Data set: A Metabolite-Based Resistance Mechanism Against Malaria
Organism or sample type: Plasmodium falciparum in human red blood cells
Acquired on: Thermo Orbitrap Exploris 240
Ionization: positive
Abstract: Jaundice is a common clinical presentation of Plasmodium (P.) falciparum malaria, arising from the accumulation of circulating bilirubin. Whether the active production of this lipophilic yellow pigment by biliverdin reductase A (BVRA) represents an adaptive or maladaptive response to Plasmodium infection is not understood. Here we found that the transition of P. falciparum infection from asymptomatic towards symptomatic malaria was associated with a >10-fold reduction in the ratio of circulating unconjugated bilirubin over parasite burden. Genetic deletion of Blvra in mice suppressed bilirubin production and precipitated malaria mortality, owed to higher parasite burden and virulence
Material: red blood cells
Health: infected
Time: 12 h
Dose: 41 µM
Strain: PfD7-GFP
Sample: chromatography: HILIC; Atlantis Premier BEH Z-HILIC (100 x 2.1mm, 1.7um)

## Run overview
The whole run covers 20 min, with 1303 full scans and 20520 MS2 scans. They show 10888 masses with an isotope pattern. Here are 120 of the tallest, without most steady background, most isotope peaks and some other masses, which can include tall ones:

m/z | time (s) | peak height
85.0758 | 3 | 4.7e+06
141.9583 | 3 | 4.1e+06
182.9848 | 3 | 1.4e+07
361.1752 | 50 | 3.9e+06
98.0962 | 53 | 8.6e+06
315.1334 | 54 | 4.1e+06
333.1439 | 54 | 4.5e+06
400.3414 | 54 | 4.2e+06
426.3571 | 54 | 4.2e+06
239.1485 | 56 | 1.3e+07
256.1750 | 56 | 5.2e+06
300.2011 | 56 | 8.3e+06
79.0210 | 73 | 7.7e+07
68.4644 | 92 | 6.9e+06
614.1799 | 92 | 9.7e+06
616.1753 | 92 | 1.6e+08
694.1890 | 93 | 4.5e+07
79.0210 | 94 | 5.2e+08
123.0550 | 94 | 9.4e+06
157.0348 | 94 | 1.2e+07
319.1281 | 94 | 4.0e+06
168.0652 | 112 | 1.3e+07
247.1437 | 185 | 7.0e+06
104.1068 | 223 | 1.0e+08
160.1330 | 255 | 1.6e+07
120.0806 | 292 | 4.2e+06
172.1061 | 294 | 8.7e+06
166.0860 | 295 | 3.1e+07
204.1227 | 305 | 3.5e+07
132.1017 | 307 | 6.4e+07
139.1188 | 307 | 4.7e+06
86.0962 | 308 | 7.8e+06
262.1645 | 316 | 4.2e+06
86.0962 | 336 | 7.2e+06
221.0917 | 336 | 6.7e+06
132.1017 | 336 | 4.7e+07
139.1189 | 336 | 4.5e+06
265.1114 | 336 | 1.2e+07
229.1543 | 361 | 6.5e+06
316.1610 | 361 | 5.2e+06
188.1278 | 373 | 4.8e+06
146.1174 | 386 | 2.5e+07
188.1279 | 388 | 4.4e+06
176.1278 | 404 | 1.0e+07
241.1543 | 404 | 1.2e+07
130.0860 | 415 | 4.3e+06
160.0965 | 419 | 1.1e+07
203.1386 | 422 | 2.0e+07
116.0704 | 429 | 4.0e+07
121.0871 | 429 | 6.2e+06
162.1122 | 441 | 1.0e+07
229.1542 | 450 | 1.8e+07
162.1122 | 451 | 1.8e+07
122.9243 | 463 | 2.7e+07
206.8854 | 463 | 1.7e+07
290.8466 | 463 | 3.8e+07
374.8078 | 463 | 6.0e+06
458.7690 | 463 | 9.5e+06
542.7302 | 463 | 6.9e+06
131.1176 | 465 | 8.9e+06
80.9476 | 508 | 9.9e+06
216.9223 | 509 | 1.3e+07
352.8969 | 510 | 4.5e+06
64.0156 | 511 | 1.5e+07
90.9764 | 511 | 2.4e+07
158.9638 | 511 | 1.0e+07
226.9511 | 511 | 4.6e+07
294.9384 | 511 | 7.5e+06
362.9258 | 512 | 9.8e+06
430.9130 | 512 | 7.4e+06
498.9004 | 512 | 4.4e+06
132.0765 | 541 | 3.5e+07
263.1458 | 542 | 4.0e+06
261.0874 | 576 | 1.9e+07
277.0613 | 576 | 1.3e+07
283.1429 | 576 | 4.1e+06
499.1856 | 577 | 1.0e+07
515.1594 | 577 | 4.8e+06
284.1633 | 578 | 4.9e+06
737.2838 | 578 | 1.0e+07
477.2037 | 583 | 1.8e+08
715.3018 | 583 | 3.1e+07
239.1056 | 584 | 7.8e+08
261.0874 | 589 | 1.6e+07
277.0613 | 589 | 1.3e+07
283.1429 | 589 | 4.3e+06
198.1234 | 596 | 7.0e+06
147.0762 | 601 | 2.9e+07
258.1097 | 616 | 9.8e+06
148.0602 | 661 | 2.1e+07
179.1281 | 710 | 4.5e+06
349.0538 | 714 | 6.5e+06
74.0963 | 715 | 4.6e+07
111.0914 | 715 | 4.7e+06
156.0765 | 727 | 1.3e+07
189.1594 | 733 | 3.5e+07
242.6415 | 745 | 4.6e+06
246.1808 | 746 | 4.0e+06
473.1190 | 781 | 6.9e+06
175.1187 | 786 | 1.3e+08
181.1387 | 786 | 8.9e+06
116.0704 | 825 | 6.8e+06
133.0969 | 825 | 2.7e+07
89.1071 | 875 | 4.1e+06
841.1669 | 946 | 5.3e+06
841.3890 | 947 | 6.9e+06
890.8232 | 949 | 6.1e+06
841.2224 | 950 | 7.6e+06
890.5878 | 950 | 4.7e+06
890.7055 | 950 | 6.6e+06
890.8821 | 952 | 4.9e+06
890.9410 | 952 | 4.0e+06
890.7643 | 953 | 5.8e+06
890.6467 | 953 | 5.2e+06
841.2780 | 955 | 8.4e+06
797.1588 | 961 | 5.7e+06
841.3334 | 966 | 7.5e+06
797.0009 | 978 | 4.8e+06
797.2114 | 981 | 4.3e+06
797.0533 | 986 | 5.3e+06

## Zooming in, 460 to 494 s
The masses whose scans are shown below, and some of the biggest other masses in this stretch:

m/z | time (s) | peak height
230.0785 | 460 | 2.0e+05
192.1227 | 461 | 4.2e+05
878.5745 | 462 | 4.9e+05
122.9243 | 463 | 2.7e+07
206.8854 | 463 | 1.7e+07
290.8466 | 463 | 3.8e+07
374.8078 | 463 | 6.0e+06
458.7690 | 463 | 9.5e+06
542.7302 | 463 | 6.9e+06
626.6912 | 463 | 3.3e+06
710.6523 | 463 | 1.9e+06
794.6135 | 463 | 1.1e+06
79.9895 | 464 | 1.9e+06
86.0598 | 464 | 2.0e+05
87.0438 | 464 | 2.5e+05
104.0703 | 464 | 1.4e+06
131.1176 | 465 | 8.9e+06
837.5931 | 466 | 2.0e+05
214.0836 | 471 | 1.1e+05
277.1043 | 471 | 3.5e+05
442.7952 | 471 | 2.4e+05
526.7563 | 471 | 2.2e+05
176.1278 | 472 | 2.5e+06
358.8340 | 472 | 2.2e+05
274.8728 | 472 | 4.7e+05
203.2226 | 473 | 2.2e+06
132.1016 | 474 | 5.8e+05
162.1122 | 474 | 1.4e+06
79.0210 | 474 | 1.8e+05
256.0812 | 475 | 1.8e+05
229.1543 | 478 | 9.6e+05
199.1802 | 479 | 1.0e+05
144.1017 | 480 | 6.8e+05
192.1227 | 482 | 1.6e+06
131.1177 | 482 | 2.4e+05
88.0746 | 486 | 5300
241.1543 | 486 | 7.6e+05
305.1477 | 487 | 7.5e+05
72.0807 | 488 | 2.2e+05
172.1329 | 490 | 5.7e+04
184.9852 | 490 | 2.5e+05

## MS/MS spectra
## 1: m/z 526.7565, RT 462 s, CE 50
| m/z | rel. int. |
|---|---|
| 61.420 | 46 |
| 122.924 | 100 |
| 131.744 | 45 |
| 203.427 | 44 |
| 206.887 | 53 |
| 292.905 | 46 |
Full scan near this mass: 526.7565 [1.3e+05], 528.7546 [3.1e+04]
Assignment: Reads as inorganic or metal-containing ion. A better scan would help confirm this. (p = 0.78)

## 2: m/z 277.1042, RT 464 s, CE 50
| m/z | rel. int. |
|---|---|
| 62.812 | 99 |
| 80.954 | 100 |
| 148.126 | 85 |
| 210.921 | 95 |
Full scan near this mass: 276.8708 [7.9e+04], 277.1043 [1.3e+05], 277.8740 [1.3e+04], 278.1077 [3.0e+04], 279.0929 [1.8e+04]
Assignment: Tentative composition C10H22KO6+. This ion alone may not settle the call. Some main peaks are unassigned, so the spectrum may be mixed.

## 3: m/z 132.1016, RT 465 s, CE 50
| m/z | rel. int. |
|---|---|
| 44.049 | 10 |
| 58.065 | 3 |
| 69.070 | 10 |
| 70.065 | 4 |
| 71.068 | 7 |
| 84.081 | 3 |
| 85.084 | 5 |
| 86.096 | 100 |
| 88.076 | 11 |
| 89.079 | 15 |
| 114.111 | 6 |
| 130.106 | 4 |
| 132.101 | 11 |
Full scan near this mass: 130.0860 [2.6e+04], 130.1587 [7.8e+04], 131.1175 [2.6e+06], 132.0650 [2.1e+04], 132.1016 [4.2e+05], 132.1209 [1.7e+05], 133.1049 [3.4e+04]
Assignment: Mass differences fit CH2O2 to 86.096. Assigned product ions: 88.076 C4H10NO+, 86.096 C5H12N+, 44.049 C2H6N+. Ion C6H14NO2+, likely [M+H]+ of C6H13NO2; structure open. (p = 0.89). Likely class: Carboxylic acids and derivatives.
Ranked candidates for C6H13NO2 [M+H]+:
- Isoleucine, CCC(C)C(N)C(=O)O (0.16)
- none of these (0.84)

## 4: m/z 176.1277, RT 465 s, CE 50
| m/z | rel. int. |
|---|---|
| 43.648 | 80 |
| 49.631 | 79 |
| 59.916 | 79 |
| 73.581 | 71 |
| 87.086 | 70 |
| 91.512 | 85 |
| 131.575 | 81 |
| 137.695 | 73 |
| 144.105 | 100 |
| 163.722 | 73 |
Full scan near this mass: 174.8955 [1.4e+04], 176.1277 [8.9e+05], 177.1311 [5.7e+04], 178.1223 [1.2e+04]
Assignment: Tentative composition C8H18NO3+. Some main peaks are unassigned, so the spectrum may be mixed.

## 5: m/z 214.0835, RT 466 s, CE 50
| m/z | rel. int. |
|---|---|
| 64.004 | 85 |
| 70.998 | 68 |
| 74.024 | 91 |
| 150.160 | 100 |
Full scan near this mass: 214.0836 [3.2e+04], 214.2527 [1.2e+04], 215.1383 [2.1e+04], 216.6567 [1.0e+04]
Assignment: Tentative composition C8H17KNO3+. This ion alone may not settle the call.

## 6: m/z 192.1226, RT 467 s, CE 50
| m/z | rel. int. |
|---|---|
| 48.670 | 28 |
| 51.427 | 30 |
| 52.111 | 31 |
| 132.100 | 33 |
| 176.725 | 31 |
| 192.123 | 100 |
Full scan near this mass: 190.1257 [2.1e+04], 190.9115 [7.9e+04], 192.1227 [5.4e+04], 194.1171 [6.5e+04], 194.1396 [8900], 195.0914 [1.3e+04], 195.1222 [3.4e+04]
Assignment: Ion formula C8H18NO4+; adduct and structure open. A better scan would help confirm this. Some main peaks are unassigned, so the spectrum may be mixed.

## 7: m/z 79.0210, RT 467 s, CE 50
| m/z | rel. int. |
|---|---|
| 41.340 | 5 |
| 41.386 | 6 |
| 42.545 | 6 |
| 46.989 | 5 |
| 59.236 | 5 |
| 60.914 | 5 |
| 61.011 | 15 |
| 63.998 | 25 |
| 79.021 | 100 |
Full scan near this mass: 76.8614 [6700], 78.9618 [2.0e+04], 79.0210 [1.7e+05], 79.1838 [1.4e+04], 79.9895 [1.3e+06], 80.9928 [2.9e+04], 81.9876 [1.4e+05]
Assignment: Mass differences fit H2O to 61.011. [M+H]+ of C2H6OS; a weak lead is Dimethyl sulfoxide, C[S+](C)[O-] or something close to it. (p = 0.64).
Ranked candidates for C2H6OS [M+H]+:
- Dimethyl sulfoxide, C[S+](C)[O-] (0.48)
- 2-Mercaptoethanol, OCCS (0.10)
- none of these (0.42)

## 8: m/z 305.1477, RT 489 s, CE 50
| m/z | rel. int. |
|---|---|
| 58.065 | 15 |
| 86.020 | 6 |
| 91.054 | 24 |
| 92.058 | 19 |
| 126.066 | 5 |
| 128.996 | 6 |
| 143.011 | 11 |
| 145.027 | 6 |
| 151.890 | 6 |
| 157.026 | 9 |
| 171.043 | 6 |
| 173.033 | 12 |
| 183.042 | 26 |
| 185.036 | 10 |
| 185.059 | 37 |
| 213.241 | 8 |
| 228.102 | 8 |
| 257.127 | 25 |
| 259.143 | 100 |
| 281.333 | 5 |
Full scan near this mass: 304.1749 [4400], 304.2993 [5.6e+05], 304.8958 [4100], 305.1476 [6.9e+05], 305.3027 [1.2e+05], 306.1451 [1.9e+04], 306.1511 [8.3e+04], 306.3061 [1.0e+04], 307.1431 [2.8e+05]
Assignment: Mass differences fit CH2O2 to 259.143. By mass alone: 126.066 C5H8N3O+, 91.054 C7H7+, 58.065 C3H8N+. No confident formula. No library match.

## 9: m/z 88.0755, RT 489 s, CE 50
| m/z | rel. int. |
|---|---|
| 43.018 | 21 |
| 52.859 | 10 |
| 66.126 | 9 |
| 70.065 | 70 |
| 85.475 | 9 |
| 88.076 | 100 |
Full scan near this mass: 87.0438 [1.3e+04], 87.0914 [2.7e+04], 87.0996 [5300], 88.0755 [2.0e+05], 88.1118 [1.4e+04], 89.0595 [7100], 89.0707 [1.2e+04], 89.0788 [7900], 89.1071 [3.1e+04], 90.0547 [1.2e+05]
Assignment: Mass differences fit H2O to 70.065, C2H7N to 43.018. Assigned ions: 70.065 C4H8N+, 43.018 C2H3O+. Ion C4H10NO+, likely [M+H]+ of C4H9NO; structure open. (p = 0.88).
Ranked candidates for C4H9NO [M+H]+:
- Dimethylacetamide, CC(=O)N(C)C (0.24)
- 3-aminobutan-2-one, CC(=O)C(C)N (0.07)
- pyrrolidin-3-ol, OC1CCNC1 (0.04)
- 2-(1-Aziridinyl)ethanol, OCCN1CC1 (0.03)
- none of these (0.62)

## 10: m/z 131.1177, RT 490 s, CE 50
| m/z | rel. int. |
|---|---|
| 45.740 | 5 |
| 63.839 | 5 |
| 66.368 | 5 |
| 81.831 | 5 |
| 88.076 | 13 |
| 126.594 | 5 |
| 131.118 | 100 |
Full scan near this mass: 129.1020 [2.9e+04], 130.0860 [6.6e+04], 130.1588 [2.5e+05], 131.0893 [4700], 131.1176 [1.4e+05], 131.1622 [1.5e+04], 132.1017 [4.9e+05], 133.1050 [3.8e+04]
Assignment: Ion formula C6H15N2O+; adduct and structure open. A better scan would help confirm this.

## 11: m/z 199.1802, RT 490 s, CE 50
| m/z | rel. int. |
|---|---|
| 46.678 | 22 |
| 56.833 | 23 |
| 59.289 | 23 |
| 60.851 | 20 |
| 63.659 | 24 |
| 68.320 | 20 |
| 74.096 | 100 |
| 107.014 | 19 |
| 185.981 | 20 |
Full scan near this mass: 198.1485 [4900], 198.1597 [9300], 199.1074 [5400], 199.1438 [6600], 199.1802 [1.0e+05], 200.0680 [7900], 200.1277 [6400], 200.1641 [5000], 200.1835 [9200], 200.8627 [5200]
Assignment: Ion C11H23N2O+, likely [M+H]+ of C11H22N2O; structure open. Some main peaks are unassigned, so the spectrum may be mixed.

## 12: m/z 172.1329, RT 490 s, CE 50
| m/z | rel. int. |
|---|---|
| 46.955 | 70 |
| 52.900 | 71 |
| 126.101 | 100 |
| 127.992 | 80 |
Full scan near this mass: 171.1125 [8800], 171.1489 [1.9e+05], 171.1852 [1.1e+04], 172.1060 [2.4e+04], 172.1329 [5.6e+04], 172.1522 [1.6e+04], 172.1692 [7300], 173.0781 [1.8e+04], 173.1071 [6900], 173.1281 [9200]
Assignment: Tentative composition C9H18NO2+. Some main peaks are unassigned, so the spectrum may be mixed. The spectrum may be mixed.

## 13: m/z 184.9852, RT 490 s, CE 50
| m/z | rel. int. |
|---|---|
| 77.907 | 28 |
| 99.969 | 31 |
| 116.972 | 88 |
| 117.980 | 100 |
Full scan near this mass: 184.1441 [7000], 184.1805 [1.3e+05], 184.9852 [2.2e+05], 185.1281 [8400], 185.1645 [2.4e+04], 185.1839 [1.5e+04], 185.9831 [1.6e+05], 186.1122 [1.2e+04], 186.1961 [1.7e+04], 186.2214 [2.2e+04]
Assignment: Reads as inorganic or metal-containing ion. (p = 0.65)

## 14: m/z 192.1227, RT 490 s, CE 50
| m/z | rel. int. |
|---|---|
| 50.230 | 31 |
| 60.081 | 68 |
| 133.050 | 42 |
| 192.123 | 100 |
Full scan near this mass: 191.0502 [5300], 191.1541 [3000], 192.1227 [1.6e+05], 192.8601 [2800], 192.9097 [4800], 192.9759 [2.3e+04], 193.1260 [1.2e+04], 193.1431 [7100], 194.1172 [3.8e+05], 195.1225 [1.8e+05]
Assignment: Mass differences fit C3H9N to 133.050, C5H8O4 to 60.081. Peaks explained: 133.050 C5H9O4+, 60.081 C3H10N+. Ion C8H18NO4+, likely [M+H]+ of C8H17NO4; structure open. (p = 0.71)

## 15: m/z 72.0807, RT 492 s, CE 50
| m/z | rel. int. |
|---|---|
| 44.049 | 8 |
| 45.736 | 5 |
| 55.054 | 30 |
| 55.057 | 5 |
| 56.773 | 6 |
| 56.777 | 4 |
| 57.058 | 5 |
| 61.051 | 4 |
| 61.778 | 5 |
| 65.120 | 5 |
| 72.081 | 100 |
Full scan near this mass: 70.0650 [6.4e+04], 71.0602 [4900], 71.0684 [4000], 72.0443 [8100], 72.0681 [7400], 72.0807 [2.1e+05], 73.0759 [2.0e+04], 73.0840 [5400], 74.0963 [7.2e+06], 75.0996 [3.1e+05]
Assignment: Mass differences fit NH3 to 55.054, C2H4 to 44.049. Assigned ions: 55.054 C4H7+, 44.049 C2H6N+. Ion C4H10N+, likely [M+H]+ of C4H9N; structure open. (p = 0.86).
Ranked candidates for C4H9N [M+H]+:
- Pyrrolidine, C1CCNC1 (0.17)
- none of these (0.83)

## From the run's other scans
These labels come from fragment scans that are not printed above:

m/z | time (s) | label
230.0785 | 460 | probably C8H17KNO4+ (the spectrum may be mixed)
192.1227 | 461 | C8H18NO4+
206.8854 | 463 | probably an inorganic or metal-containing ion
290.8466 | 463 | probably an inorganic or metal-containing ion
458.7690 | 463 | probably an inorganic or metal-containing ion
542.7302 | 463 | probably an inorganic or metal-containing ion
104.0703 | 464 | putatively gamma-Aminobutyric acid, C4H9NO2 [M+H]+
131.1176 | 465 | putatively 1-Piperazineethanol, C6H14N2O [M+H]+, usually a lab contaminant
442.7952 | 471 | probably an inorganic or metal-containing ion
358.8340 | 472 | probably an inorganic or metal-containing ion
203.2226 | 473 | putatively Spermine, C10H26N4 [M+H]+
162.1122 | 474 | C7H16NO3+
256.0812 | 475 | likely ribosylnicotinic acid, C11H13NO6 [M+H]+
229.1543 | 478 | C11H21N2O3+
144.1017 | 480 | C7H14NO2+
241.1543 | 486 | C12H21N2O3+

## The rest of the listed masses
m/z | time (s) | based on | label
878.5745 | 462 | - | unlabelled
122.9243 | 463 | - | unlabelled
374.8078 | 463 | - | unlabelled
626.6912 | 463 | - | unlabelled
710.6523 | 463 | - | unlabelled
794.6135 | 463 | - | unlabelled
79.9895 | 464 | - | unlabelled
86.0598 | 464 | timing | probably [M+H-H2O]+ of the molecule that gives 104.0703 (putatively gamma-Aminobutyric acid)
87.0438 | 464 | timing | probably [M+H-NH3]+ of the molecule that gives 104.0703 (putatively gamma-Aminobutyric acid)
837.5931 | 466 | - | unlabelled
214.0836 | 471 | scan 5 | tentatively C8H17KNO3+
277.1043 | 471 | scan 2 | tentatively C10H22KO6+ (the spectrum may be mixed)
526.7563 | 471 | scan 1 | probably an inorganic or metal-containing ion
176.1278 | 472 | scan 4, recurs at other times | tentatively C8H18NO3+ (the spectrum may be mixed) (perhaps background, or a peak's tail)
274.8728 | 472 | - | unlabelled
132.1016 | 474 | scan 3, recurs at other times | probably C6H13NO2 [M+H]+ (perhaps background, or a peak's tail)
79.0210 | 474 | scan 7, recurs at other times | tentatively Dimethyl sulfoxide or an isomer, C2H6OS [M+H]+, usually a lab contaminant (perhaps background, or a peak's tail)
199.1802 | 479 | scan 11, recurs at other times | probably C11H22N2O [M+H]+ (the spectrum may be mixed) (perhaps background, or a peak's tail)
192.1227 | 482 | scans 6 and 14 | probably C8H17NO4 [M+H]+
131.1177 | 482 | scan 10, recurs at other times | probably C6H15N2O+ (perhaps background, or a peak's tail)
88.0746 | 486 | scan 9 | probably C4H9NO [M+H]+
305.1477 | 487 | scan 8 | unlabelled
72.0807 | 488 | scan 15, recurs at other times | probably C4H9N [M+H]+ (perhaps background, or a peak's tail)
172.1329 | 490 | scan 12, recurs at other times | tentatively C9H18NO2+ (the spectrum may be mixed) (perhaps background, or a peak's tail)
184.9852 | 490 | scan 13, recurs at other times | probably an inorganic or metal-containing ion (perhaps background, or a peak's tail)

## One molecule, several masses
- At 464 s, 3 masses probably come from one molecule, putatively gamma-Aminobutyric acid (C4H9NO2): 104.0703 [M+H]+, 86.0598 [M+H-H2O]+ and 87.0438 [M+H-NH3]+.